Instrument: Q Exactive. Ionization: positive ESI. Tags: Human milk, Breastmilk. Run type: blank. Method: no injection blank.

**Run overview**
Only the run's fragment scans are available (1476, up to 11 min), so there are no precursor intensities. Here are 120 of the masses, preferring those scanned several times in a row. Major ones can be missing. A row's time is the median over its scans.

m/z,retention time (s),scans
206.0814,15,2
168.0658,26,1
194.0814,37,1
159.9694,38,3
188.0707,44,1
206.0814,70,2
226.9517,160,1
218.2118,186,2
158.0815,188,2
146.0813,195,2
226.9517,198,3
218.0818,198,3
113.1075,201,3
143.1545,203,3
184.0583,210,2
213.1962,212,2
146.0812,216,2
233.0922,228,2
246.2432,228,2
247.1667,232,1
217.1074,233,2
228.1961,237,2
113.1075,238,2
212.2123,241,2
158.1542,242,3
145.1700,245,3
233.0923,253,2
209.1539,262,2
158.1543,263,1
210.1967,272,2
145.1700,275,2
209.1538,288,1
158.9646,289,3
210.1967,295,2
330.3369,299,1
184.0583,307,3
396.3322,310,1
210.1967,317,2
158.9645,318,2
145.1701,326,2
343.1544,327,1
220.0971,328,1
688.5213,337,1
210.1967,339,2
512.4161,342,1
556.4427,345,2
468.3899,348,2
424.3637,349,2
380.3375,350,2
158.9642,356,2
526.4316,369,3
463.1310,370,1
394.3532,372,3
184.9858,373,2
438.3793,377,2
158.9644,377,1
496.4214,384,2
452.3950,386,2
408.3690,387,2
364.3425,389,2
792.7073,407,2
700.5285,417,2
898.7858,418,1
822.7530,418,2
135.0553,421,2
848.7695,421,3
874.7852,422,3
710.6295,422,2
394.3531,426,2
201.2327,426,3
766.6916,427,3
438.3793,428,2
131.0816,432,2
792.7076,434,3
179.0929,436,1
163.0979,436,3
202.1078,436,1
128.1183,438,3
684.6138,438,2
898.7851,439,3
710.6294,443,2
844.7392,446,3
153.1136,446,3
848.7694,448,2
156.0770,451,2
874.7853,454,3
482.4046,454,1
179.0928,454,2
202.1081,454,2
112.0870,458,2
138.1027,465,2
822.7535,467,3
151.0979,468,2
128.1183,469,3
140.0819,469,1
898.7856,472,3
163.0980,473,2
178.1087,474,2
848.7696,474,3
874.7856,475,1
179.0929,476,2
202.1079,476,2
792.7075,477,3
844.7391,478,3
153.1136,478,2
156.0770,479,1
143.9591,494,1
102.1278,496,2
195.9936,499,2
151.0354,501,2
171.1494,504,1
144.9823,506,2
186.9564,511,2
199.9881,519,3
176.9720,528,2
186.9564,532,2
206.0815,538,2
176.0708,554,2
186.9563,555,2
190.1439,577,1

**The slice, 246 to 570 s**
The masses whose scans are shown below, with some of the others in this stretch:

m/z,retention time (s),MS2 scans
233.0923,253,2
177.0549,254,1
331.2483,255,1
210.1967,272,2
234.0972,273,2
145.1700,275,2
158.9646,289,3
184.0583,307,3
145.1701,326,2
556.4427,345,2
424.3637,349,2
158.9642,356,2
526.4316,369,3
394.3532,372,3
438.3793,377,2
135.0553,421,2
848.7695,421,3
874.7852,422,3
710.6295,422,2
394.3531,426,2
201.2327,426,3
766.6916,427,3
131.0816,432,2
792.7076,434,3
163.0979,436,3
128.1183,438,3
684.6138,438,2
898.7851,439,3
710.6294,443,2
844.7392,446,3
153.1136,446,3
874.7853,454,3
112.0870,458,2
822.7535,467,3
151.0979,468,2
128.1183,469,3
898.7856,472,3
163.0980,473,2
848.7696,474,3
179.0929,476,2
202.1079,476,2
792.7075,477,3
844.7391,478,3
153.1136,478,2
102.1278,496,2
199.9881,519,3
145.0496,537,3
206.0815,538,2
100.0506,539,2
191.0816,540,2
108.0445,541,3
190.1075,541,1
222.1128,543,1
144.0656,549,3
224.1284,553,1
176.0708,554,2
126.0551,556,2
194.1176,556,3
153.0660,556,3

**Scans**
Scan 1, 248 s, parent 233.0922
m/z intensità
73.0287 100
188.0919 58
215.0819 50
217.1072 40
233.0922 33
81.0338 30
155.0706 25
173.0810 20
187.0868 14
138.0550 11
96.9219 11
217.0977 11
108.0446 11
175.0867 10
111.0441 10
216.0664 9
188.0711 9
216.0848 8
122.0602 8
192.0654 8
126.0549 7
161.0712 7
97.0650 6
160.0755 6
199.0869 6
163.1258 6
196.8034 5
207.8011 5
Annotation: Ion formula C12H13N2O3+; adduct and structure open. (p = 0.94).
Fragment ions: 73.0287: C3H5O2+ loss of C9H8N2O; 81.0338: C5H5O+ loss of C7H8N2O2; 97.0650: C6H9O+ loss of C6H4N2O2; 108.0446: C6H6NO+ loss of C6H7NO2; 111.0441: C6H7O2+ loss of C6H6N2O; 122.0602: C7H8NO+ loss of C5H5NO2; 126.0549: C6H8NO2+ loss of C6H5NO; 138.0550: C7H8NO2+ loss of C5H5NO; 155.0706: C8H11O3+ loss of C4H2N2; 160.0755: C10H10NO+ loss of C2H3NO2; 161.0712: C9H9N2O+ loss of C3H4O2; 175.0867: C10H11N2O+ loss of C2H2O2; 187.0868: C11H11N2O+ loss of CH2O2; 188.0711: C11H10NO2+ loss of CH3NO; 192.0654: C10H10NO3+ loss of C2H3N; 215.0819: C12H11N2O2+ loss of H2O; 216.0664: C12H10NO3+ loss of NH3; 233.0922: precursor

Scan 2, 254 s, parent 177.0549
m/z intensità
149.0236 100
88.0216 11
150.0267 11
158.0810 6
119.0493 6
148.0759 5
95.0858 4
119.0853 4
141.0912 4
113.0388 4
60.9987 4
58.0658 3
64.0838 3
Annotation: Ion formula C10H9O3+; adduct and structure open. May be an in-source fragment. (p = 0.94).
Fragment ions: 119.0493: C8H7O+ loss of C2H2O2; 149.0236: C8H5O3+ loss of C2H4

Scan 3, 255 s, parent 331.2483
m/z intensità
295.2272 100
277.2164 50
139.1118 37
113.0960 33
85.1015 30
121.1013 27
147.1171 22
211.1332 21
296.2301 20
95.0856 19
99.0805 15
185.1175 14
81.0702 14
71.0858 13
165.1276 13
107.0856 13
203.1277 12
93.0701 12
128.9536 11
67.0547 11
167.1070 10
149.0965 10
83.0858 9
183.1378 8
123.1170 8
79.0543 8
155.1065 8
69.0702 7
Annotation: C18H35O5+; most likely C18H34O5 as [M+H]+. No structure assigned. (p = 0.96).
Fragment ions: 67.0547: C5H7+; 69.0702: C5H9+; 71.0858: C5H11+; 79.0543: C6H7+; 81.0702: C6H9+; 83.0858: C6H11+; 85.1015: C6H13+; 93.0701: C7H9+; 95.0856: C7H11+; 99.0805: C6H11O+; 107.0856: C8H11+; 113.0960: C7H13O+; 121.1013: C9H13+; 123.1170: C9H15+; 139.1118: C9H15O+ loss of C9H20O4; 147.1171: C11H15+; 149.0965: C10H13O+; 155.1065: C9H15O2+ loss of C9H20O3; 165.1276: C11H17O+; 167.1070: C10H15O2+; 183.1378: C11H19O2+ loss of C7H16O3; 185.1175: C10H17O3+ loss of C8H18O2; 203.1277: C10H19O4+ loss of C8H16O; 277.2164: C18H29O2+ loss of 3 H2O; 295.2272: C18H31O3+ loss of 2 H2O

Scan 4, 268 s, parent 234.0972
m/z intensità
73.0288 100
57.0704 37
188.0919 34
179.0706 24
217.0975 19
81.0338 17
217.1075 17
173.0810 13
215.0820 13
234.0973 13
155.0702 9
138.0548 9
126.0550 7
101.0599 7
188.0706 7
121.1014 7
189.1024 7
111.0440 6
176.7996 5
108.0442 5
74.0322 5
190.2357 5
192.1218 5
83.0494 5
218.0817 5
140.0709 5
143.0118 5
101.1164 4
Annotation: Ion formula C9H16NO6+; adduct and structure open. (p = 0.97).
Fragment ions: 57.0704: C4H9+ loss of C5H7NO6; 73.0288: C3H5O2+ loss of C6H11NO4; 81.0338: C5H5O+ loss of C4H11NO5; 83.0494: C5H7O+ loss of C4H9NO5; 101.0599: C5H9O2+ loss of C4H7NO4; 108.0442: C6H6NO+; 111.0440: C6H7O2+ loss of C3H9NO4; 126.0550: C6H8NO2+ loss of C3H8O4; 138.0548: C7H8NO2+; 140.0709: C7H10NO2+ loss of C2H6O4; 155.0702: C8H11O3+ loss of CH5NO3; 173.0810: C8H13O4+ loss of CH3NO2; 188.0919: C8H14NO4+ loss of CH2O2; 234.0973: precursor
Chance of each structure for C9H15NO6 [M+H]+: 2-[bis(2-formyloxyethyl)amino]ethyl formate, O=COCCN(CCOC=O)CCOC=O 0.16; 2-[(1-carboxy-2-methylpropyl)amino]butanedioic acid, CC(C)C(NC(CC(=O)O)C(=O)O)C(=O)O 0.04; 2-[[(1S)-1-carboxyethyl]amino]hexanedioic acid, CC(NC(CCCC(=O)O)C(=O)O)C(=O)O 0.03; not listed 0.77

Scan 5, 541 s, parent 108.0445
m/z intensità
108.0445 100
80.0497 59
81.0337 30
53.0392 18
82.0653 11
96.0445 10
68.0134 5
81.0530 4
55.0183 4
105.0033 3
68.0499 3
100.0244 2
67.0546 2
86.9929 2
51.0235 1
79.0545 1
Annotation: Ion formula C6H6NO+; adduct and structure open. (p = 0.99).
Fragment ions: 53.0392: C4H5+ loss of C2HNO; 55.0183: C3H3O+ loss of C3H3N; 68.0134: C3H2NO+ loss of C3H4; 80.0497: C5H6N+ loss of CO; 81.0337: C5H5O+ loss of HCN; 108.0445: precursor
Chance of each structure: 3-amino-4-hydroxycyclohexa-2,5-dien-1-one, NC1=CC(=O)C=CC1O as [M+H-H2O]+ 0.06; Pyridine-3-carbaldehyde, O=Cc1cccnc1 as [M+H]+ 0.05; not listed 0.89

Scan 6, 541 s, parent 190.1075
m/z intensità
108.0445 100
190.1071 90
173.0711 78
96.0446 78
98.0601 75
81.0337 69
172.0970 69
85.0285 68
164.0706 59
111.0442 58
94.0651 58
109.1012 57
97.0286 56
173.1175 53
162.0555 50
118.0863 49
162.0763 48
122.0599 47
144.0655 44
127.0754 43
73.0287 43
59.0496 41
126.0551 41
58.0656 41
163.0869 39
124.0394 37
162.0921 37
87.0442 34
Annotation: Ion formula C8H16NO4+; adduct and structure open. (p = 1.00).
Fragment ions: 58.0656: C3H8N+ loss of C5H8O4; 59.0496: C3H7O+ loss of C5H9NO3; 73.0287: C3H5O2+ loss of C5H11NO2; 81.0337: C5H5O+; 85.0285: C4H5O2+ loss of C4H11NO2; 87.0442: C4H7O2+ loss of C4H9NO2; 94.0651: C6H8N+; 96.0446: C5H6NO+; 97.0286: C5H5O2+; 98.0601: C5H8NO+ loss of C3H8O3; 108.0445: C6H6NO+; 111.0442: C6H7O2+; 118.0863: C5H12NO2+ loss of C3H4O2; 122.0599: C7H8NO+; 124.0394: C6H6NO2+; 126.0551: C6H8NO2+; 127.0754: C7H11O2+ loss of CH5NO2; 144.0655: C6H10NO3+ loss of C2H6O; 162.0763: C6H12NO4+ loss of C2H4; 172.0970: C8H14NO3+ loss of H2O; 190.1071: precursor

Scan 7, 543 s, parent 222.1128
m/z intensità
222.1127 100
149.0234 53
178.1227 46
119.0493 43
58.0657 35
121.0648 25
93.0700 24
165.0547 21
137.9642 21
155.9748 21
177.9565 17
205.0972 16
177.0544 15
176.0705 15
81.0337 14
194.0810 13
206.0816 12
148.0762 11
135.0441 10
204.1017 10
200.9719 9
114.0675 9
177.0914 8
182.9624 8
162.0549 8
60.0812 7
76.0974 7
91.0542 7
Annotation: Ion formula C12H16NO3+; adduct and structure open. (p = 1.00).
Fragment ions: 58.0657: C3H8N+ loss of C9H8O3; 60.0812: C3H10N+ loss of C9H6O3; 81.0337: C5H5O+ loss of C7H11NO2; 91.0542: C7H7+ loss of C5H9NO3; 93.0700: C7H9+ loss of C5H7NO3; 119.0493: C8H7O+ loss of C4H9NO2; 121.0648: C8H9O+ loss of C4H7NO2; 135.0441: C8H7O2+ loss of C4H9NO; 148.0762: C9H10NO+ loss of C3H6O2; 149.0234: C8H5O3+ loss of C4H11N; 162.0549: C9H8NO2+ loss of C3H8O; 165.0547: C9H9O3+ loss of C3H7N; 176.0705: C10H10NO2+ loss of C2H6O; 177.0544: C10H9O3+ loss of C2H7N; 177.0914: C11H13O2+ loss of CH3NO; 178.1227: C11H16NO+ loss of CO2; 194.0810: C10H12NO3+ loss of C2H4; 204.1017: C12H14NO2+ loss of H2O; 206.0816: C11H12NO3+ loss of CH4; 222.1127: precursor
Chance of each structure for C12H16NO3 [M]+: C[N+](C)(C)CC(=O)c1ccc(C(=O)O)cc1 (in silico) 0.10; [2-(1,3-benzodioxol-5-yl)-2-oxoethyl]-trimethylazanium, C[N+](C)(C)CC(=O)c1ccc2c(c1)OCO2 0.03; not listed 0.87

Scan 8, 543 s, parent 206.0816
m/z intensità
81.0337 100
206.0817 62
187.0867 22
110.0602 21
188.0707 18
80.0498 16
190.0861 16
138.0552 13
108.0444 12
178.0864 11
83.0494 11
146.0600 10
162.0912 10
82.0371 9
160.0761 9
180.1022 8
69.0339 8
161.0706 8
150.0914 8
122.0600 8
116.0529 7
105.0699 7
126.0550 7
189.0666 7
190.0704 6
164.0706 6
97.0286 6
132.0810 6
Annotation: Ion formula C11H12NO3+; adduct and structure open. (p = 0.99).
Fragment ions: 69.0339: C4H5O+ loss of C7H7NO2; 80.0498: C5H6N+ loss of C6H6O3; 81.0337: C5H5O+ loss of C6H7NO2; 83.0494: C5H7O+ loss of C6H5NO2; 97.0286: C5H5O2+ loss of C6H7NO; 105.0699: C8H9+ loss of C3H3NO3; 108.0444: C6H6NO+ loss of C5H6O2; 110.0602: C6H8NO+ loss of C5H4O2; 122.0600: C7H8NO+ loss of C4H4O2; 126.0550: C6H8NO2+ loss of C5H4O; 132.0810: C9H10N+ loss of C2H2O3; 138.0552: C7H8NO2+ loss of C4H4O; 146.0600: C9H8NO+ loss of C2H4O2; 150.0914: C9H12NO+ loss of C2O2; 160.0761: C10H10NO+ loss of CH2O2; 162.0912: C10H12NO+ loss of CO2; 164.0706: C9H10NO2+ loss of C2H2O; 178.0864: C10H12NO2+ loss of CO; 188.0707: C11H10NO2+ loss of H2O; 206.0817: precursor

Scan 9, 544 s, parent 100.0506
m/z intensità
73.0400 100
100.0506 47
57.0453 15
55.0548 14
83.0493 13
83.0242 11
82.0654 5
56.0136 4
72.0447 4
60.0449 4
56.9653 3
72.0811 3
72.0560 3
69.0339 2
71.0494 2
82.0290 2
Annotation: C3H6N3O+; most likely C3H5N3O as [M+H]+. No structure assigned. (p = 0.98).
Fragment ions: 56.0136: C2H2NO+ loss of CH4N2; 57.0453: C2H5N2+ loss of HNCO; 60.0449: C2H6NO+ loss of CN2; 73.0400: C2H5N2O+ loss of HCN; 83.0242: C3H3N2O+ loss of NH3; 100.0506: precursor
Chance of each structure for C3H5N3O [M+H]+: cyanomethylurea, N#CCNC(N)=O 0.13; 5-amino-1H-imidazol-4-ol, Nc1[nH]cnc1O 0.07; N=C1OC(=N)C1N (in silico) 0.06; 4-amino-1,3-dihydroimidazol-2-one, Nc1c[nH]c(=O)[nH]1 0.05; 2,5-dihydro-1H-1,3,5-triazin-6-one, O=C1NC=NCN1 0.05; not listed 0.64

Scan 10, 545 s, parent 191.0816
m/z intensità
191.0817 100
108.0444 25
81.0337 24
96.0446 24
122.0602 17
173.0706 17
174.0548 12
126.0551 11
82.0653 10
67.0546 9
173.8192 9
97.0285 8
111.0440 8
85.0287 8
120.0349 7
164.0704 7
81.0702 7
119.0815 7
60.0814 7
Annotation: Ion formula C10H11N2O2+; adduct and structure open. (p = 0.98).
Fragment ions: 67.0546: C5H7+ loss of C5H4N2O2; 81.0337: C5H5O+ loss of C5H6N2O; 81.0702: C6H9+ loss of C4H2N2O2; 82.0653: C5H8N+ loss of C5H3NO2; 85.0287: C4H5O2+ loss of C6H6N2; 96.0446: C5H6NO+ loss of C5H5NO; 97.0285: C5H5O2+ loss of C5H6N2; 108.0444: C6H6NO+ loss of C4H5NO; 111.0440: C6H7O2+ loss of C4H4N2; 122.0602: C7H8NO+ loss of C3H3NO; 126.0551: C6H8NO2+ loss of C4H3N; 164.0704: C9H10NO2+ loss of HCN; 173.0706: C10H9N2O+ loss of H2O; 174.0548: C10H8NO2+ loss of NH3; 191.0817: precursor

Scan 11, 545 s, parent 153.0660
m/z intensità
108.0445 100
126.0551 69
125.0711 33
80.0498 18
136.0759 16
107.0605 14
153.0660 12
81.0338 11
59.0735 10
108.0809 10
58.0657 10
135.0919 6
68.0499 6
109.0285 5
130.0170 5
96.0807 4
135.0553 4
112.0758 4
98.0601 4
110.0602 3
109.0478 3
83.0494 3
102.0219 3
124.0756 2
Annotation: C7H9N2O2+; most likely C7H8N2O2 as [M+H]+. No structure assigned. (p = 0.85).
Fragment ions: 68.0499: C4H6N+ loss of C3H3NO2; 80.0498: C5H6N+ loss of C2H3NO2; 81.0338: C5H5O+ loss of C2H4N2O; 107.0605: C6H7N2+ loss of CH2O2; 108.0445: C6H6NO+ loss of CH3NO; 109.0285: C6H5O2+ loss of CH4N2; 125.0711: C6H9N2O+ loss of CO; 126.0551: C6H8NO2+ loss of HCN; 153.0660: precursor

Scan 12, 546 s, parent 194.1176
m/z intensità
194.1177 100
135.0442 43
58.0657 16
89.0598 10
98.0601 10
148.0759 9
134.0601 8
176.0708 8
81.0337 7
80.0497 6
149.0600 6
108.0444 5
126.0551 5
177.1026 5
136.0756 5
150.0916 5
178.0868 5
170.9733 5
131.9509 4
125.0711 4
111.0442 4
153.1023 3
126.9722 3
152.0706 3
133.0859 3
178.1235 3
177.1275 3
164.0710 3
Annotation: Ion formula C11H16NO2+; adduct and structure open. (p = 0.99).
Fragment ions: 58.0657: C3H8N+ loss of C8H8O2; 80.0497: C5H6N+ loss of C6H10O2; 81.0337: C5H5O+ loss of C6H11NO; 98.0601: C5H8NO+ loss of C6H8O; 108.0444: C6H6NO+ loss of C5H10O; 111.0442: C6H7O2+ loss of C5H9N; 126.0551: C6H8NO2+ loss of C5H8; 134.0601: C8H8NO+ loss of C3H8O; 135.0442: C8H7O2+ loss of C3H9N; 136.0756: C8H10NO+ loss of C3H6O; 148.0759: C9H10NO+ loss of C2H6O; 149.0600: C9H9O2+ loss of C2H7N; 150.0916: C9H12NO+ loss of C2H4O; 152.0706: C8H10NO2+ loss of C3H6; 164.0710: C9H10NO2+ loss of C2H6; 178.0868: C10H12NO2+ loss of CH4; 194.1177: precursor
Chance of each structure: (3-carboxyphenyl)methyl-trimethylazanium, C[N+](C)(C)Cc1cccc(C(=O)O)c1 as [M]+ 0.16; (4-carboxyphenyl)methyl-trimethylazanium, C[N+](C)(C)Cc1ccc(C(=O)O)cc1 as [M]+ 0.15; 1,3-Benzodioxolylbutanamine, CCC(N)Cc1ccc2c(c1)OCO2 as [M+H]+ 0.08; C[N+](C)(C)Cc1ccc2c(c1)OCO2 as [M]+ (in silico) 0.03; not listed 0.58

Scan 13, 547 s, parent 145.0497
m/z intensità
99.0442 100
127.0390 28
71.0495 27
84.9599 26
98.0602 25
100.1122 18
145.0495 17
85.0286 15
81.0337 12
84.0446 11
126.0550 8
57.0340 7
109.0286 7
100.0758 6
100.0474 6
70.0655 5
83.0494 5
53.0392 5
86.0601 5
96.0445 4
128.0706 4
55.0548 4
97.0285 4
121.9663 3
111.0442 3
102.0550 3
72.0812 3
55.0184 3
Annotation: Ion formula C6H9O4+; adduct and structure open. (p = 1.00).
Fragment ions: 53.0392: C4H5+ loss of C2H4O4; 57.0340: C3H5O+ loss of C3H4O3; 71.0495: C4H7O+ loss of C2H2O3; 81.0337: C5H5O+ loss of CH2O2 + H2O; 83.0494: C5H7O+ loss of CH2O3; 85.0286: C4H5O2+ loss of C2H4O2; 99.0442: C5H7O2+ loss of CH2O2; 109.0286: C6H5O2+ loss of 2 H2O; 127.0390: C6H7O3+ loss of H2O; 145.0495: precursor

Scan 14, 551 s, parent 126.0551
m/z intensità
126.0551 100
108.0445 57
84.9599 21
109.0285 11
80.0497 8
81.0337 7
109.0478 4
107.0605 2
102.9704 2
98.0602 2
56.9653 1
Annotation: C6H8NO2+; most likely C6H7NO2 as [M+H]+. No structure assigned. (p = 0.96). Class: Phenols.
Fragment ions: 80.0497: C5H6N+ loss of CH2O2; 81.0337: C5H5O+ loss of CH3NO; 108.0445: C6H6NO+ loss of H2O; 109.0285: C6H5O2+ loss of NH3; 126.0551: precursor
Chance of each structure for C6H7NO2 [M+H]+: 4-aminobenzene-1,3-diol, Nc1ccc(O)cc1O 0.04; 4-Aminocatechol, Nc1ccc(O)c(O)c1 0.04; 3-aminobenzene-1,2-diol, Nc1cccc(O)c1O 0.04; 2-aminobenzene-1,3-diol, Nc1c(O)cccc1O 0.04; aminohydroquinone, Nc1cc(O)ccc1O 0.04; not listed 0.80

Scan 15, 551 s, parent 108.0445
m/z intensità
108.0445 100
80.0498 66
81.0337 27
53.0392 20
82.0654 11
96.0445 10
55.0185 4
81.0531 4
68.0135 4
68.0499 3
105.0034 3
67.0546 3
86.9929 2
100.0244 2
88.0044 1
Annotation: Ion formula C6H6NO+; adduct and structure open. (p = 0.99).
Fragment ions: 53.0392: C4H5+ loss of C2HNO; 55.0185: C3H3O+ loss of C3H3N; 68.0135: C3H2NO+ loss of C3H4; 80.0498: C5H6N+ loss of CO; 81.0337: C5H5O+ loss of HCN; 108.0445: precursor
Chance of each structure: 3-amino-4-hydroxycyclohexa-2,5-dien-1-one, NC1=CC(=O)C=CC1O as [M+H-H2O]+ 0.06; Pyridine-3-carbaldehyde, O=Cc1cccnc1 as [M+H]+ 0.05; not listed 0.89

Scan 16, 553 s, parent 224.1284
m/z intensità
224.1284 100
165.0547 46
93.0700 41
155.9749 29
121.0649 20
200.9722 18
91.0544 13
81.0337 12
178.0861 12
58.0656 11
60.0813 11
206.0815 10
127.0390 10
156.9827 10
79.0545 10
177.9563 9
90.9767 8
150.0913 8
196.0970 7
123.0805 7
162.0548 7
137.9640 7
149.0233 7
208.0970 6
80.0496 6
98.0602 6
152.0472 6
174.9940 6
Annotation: Ion formula C12H18NO3+; adduct and structure open. (p = 1.00).
Fragment ions: 58.0656: C3H8N+ loss of C9H10O3; 60.0813: C3H10N+ loss of C9H8O3; 79.0545: C6H7+ loss of C6H11NO3; 80.0496: C5H6N+ loss of C7H12O3; 81.0337: C5H5O+ loss of C7H13NO2; 91.0544: C7H7+ loss of C5H11NO3; 93.0700: C7H9+ loss of C5H9NO3; 98.0602: C5H8NO+ loss of C7H10O2; 121.0649: C8H9O+ loss of C4H9NO2; 123.0805: C8H11O+ loss of C4H7NO2; 127.0390: C6H7O3+ loss of C6H11N; 150.0913: C9H12NO+ loss of C3H6O2; 152.0472: C8H8O3+•; 162.0548: C9H8NO2+; 165.0547: C9H9O3+ loss of C3H9N; 178.0861: C10H12NO2+ loss of C2H6O; 196.0970: C10H14NO3+ loss of C2H4; 208.0970: C11H14NO3+ loss of CH4; 224.1284: precursor

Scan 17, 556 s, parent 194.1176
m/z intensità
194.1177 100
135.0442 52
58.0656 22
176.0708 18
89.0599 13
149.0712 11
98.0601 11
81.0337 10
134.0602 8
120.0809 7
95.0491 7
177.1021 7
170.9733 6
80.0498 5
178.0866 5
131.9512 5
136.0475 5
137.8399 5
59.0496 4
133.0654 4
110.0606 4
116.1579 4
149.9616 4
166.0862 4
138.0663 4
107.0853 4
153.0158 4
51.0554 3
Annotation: Ion formula C11H16NO2+; adduct and structure open. (p = 0.99).
Fragment ions: 58.0656: C3H8N+ loss of C8H8O2; 59.0496: C3H7O+ loss of C8H9NO; 80.0498: C5H6N+ loss of C6H10O2; 81.0337: C5H5O+ loss of C6H11NO; 95.0491: C6H7O+ loss of C5H9NO; 98.0601: C5H8NO+ loss of C6H8O; 107.0853: C8H11+ loss of C3H5NO2; 110.0606: C6H8NO+ loss of C5H8O; 120.0809: C8H10N+ loss of C3H6O2; 133.0654: C9H9O+ loss of C2H7NO; 134.0602: C8H8NO+ loss of C3H8O; 135.0442: C8H7O2+ loss of C3H9N; 166.0862: C9H12NO2+ loss of C2H4; 178.0866: C10H12NO2+ loss of CH4; 194.1177: precursor
Chance of each structure: (3-carboxyphenyl)methyl-trimethylazanium, C[N+](C)(C)Cc1cccc(C(=O)O)c1 as [M]+ 0.16; (4-carboxyphenyl)methyl-trimethylazanium, C[N+](C)(C)Cc1ccc(C(=O)O)cc1 as [M]+ 0.15; 1,3-Benzodioxolylbutanamine, CCC(N)Cc1ccc2c(c1)OCO2 as [M+H]+ 0.08; C[N+](C)(C)Cc1ccc2c(c1)OCO2 as [M]+ (in silico) 0.03; not listed 0.58

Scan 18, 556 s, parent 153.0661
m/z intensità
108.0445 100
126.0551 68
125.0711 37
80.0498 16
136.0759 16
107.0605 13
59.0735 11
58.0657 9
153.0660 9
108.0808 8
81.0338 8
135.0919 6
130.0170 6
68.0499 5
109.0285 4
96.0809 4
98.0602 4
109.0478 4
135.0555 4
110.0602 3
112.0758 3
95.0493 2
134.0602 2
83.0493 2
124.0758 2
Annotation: C7H9N2O2+; most likely C7H8N2O2 as [M+H]+. No structure assigned. (p = 0.85).
Fragment ions: 68.0499: C4H6N+ loss of C3H3NO2; 80.0498: C5H6N+ loss of C2H3NO2; 81.0338: C5H5O+ loss of C2H4N2O; 98.0602: C5H8NO+ loss of C2HNO; 107.0605: C6H7N2+ loss of CH2O2; 108.0445: C6H6NO+ loss of CH3NO; 109.0285: C6H5O2+ loss of CH4N2; 125.0711: C6H9N2O+ loss of CO; 126.0551: C6H8NO2+ loss of HCN; 153.0660: precursor

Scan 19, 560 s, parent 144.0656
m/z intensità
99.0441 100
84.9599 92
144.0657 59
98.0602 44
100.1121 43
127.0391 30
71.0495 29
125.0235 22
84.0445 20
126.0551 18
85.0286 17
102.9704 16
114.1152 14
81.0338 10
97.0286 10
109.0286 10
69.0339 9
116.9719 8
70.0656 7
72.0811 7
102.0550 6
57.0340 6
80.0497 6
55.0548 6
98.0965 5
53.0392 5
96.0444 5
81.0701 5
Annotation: Ion formula C6H10NO3+; adduct and structure open. (p = 0.98).
Fragment ions: 53.0392: C4H5+ loss of C2H5NO3; 55.0548: C4H7+ loss of C2H3NO3; 57.0340: C3H5O+ loss of C3H5NO2; 69.0339: C4H5O+ loss of C2H5NO2; 70.0656: C4H8N+ loss of C2H2O3; 71.0495: C4H7O+ loss of C2H3NO2; 72.0811: C4H10N+ loss of C2O3; 80.0497: C5H6N+ loss of CH2O2 + H2O; 81.0338: C5H5O+ loss of CH5NO2; 84.0445: C4H6NO+ loss of C2H4O2; 85.0286: C4H5O2+ loss of C2H5NO; 96.0444: C5H6NO+ loss of CH4O2; 97.0286: C5H5O2+ loss of CH5NO; 98.0602: C5H8NO+ loss of CH2O2; 99.0441: C5H7O2+ loss of CH3NO; 102.0550: C4H8NO2+ loss of C2H2O; 109.0286: C6H5O2+ loss of H2O + NH3; 126.0551: C6H8NO2+ loss of H2O; 127.0391: C6H7O3+ loss of NH3; 144.0657: precursor

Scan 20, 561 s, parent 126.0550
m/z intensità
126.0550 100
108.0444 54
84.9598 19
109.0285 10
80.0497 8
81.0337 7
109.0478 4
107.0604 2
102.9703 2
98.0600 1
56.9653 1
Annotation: C6H8NO2+; most likely C6H7NO2 as [M+H]+. No structure assigned. (p = 0.96).
Fragment ions: 80.0497: C5H6N+ loss of CH2O2; 81.0337: C5H5O+ loss of CH3NO; 108.0444: C6H6NO+ loss of H2O; 109.0285: C6H5O2+ loss of NH3; 126.0550: precursor
Chance of each structure for C6H7NO2 [M+H]+: 4-aminobenzene-1,3-diol, Nc1ccc(O)cc1O 0.04; 4-Aminocatechol, Nc1ccc(O)c(O)c1 0.04; 3-aminobenzene-1,2-diol, Nc1cccc(O)c1O 0.04; 2-aminobenzene-1,3-diol, Nc1c(O)cccc1O 0.04; aminohydroquinone, Nc1cc(O)ccc1O 0.04; not listed 0.80

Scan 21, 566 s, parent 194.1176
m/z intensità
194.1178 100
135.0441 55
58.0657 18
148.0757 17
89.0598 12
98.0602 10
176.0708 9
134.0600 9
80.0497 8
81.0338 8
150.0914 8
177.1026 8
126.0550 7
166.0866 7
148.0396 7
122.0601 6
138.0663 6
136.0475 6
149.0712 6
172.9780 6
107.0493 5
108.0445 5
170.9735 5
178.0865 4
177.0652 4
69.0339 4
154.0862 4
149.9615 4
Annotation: Ion formula C11H16NO2+; adduct and structure open. (p = 0.99).
Fragment ions: 58.0657: C3H8N+ loss of C8H8O2; 69.0339: C4H5O+ loss of C7H11NO; 80.0497: C5H6N+ loss of C6H10O2; 81.0338: C5H5O+ loss of C6H11NO; 98.0602: C5H8NO+ loss of C6H8O; 107.0493: C7H7O+ loss of C4H9NO; 108.0445: C6H6NO+ loss of C5H10O; 122.0601: C7H8NO+ loss of C4H8O; 126.0550: C6H8NO2+ loss of C5H8; 134.0600: C8H8NO+ loss of C3H8O; 135.0441: C8H7O2+ loss of C3H9N; 148.0757: C9H10NO+ loss of C2H6O; 150.0914: C9H12NO+ loss of C2H4O; 154.0862: C8H12NO2+ loss of C3H4; 166.0866: C9H12NO2+ loss of C2H4; 178.0865: C10H12NO2+ loss of CH4; 194.1178: precursor
Chance of each structure: (3-carboxyphenyl)methyl-trimethylazanium, C[N+](C)(C)Cc1cccc(C(=O)O)c1 as [M]+ 0.16; (4-carboxyphenyl)methyl-trimethylazanium, C[N+](C)(C)Cc1ccc(C(=O)O)cc1 as [M]+ 0.15; 1,3-Benzodioxolylbutanamine, CCC(N)Cc1ccc2c(c1)OCO2 as [M+H]+ 0.08; C[N+](C)(C)Cc1ccc2c(c1)OCO2 as [M]+ (in silico) 0.03; not listed 0.58

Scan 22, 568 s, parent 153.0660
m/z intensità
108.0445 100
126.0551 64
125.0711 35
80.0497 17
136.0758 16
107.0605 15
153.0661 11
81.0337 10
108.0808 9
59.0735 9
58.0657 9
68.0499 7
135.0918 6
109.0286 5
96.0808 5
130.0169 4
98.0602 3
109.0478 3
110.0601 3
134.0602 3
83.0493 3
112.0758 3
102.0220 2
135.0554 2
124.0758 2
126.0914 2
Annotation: C7H9N2O2+; most likely C7H8N2O2 as [M+H]+. No structure assigned. (p = 0.85).
Fragment ions: 68.0499: C4H6N+ loss of C3H3NO2; 80.0497: C5H6N+ loss of C2H3NO2; 81.0337: C5H5O+ loss of C2H4N2O; 107.0605: C6H7N2+ loss of CH2O2; 108.0445: C6H6NO+ loss of CH3NO; 109.0286: C6H5O2+ loss of CH4N2; 125.0711: C6H9N2O+ loss of CO; 126.0551: C6H8NO2+ loss of HCN; 153.0661: precursor

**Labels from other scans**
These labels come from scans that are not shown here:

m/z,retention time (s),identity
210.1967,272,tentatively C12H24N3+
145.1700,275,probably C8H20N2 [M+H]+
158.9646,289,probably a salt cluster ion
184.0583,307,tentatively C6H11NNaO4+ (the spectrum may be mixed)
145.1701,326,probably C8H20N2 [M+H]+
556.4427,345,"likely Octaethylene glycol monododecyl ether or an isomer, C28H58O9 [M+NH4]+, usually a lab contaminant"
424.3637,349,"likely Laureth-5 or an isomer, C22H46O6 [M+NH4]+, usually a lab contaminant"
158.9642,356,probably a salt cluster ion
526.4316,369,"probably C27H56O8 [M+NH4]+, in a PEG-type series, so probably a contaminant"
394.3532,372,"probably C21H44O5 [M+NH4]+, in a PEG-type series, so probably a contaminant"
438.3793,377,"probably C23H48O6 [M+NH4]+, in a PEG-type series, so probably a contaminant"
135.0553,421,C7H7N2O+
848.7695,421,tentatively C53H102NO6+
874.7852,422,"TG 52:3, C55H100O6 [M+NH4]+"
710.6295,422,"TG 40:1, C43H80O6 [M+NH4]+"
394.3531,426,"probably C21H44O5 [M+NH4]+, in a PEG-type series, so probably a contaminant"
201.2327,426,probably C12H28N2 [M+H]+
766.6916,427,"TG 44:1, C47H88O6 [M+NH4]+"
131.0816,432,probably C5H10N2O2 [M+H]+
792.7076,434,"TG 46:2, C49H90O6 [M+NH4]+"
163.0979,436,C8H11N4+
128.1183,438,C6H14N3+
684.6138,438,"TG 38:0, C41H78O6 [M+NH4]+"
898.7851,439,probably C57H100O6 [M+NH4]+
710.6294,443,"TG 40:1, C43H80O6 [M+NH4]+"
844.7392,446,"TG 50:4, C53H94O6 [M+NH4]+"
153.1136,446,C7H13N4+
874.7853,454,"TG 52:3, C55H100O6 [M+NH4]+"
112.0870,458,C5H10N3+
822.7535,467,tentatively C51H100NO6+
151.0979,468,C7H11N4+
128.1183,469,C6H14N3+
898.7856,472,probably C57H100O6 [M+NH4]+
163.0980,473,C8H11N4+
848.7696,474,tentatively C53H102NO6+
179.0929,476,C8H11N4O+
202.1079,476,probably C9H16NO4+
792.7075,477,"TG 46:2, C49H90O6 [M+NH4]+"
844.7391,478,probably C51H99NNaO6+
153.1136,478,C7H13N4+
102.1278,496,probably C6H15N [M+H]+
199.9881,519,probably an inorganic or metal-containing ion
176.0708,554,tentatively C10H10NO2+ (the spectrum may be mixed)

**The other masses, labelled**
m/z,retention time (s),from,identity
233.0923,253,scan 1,C12H13N2O3+
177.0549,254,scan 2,probably C10H9O3+
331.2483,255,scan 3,probably C18H34O5 [M+H]+
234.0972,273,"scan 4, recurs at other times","C9H16NO6+ (perhaps background, or a peak's tail)"
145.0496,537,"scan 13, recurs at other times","C6H9O4+ (perhaps background, or a peak's tail)"
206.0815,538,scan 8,C11H12NO3+
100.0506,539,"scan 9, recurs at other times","probably C3H5N3O [M+H]+ (perhaps background, or a peak's tail)"
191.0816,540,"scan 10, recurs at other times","C10H11N2O2+ (perhaps background, or a peak's tail)"
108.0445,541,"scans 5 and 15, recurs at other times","C6H6NO+ (perhaps background, or a peak's tail)"
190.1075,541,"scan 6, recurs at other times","C8H16NO4+ (perhaps background, or a peak's tail)"
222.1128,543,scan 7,C12H16NO3+
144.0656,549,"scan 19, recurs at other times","C6H10NO3+ (perhaps background, or a peak's tail)"
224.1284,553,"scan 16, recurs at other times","C12H18NO3+ (perhaps background, or a peak's tail)"
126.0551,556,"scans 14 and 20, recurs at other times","probably C6H7NO2 [M+H]+ (perhaps background, or a peak's tail)"
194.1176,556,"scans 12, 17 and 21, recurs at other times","C11H16NO2+ (perhaps background, or a peak's tail)"
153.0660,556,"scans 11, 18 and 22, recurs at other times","probably C7H8N2O2 [M+H]+ (perhaps background, or a peak's tail)"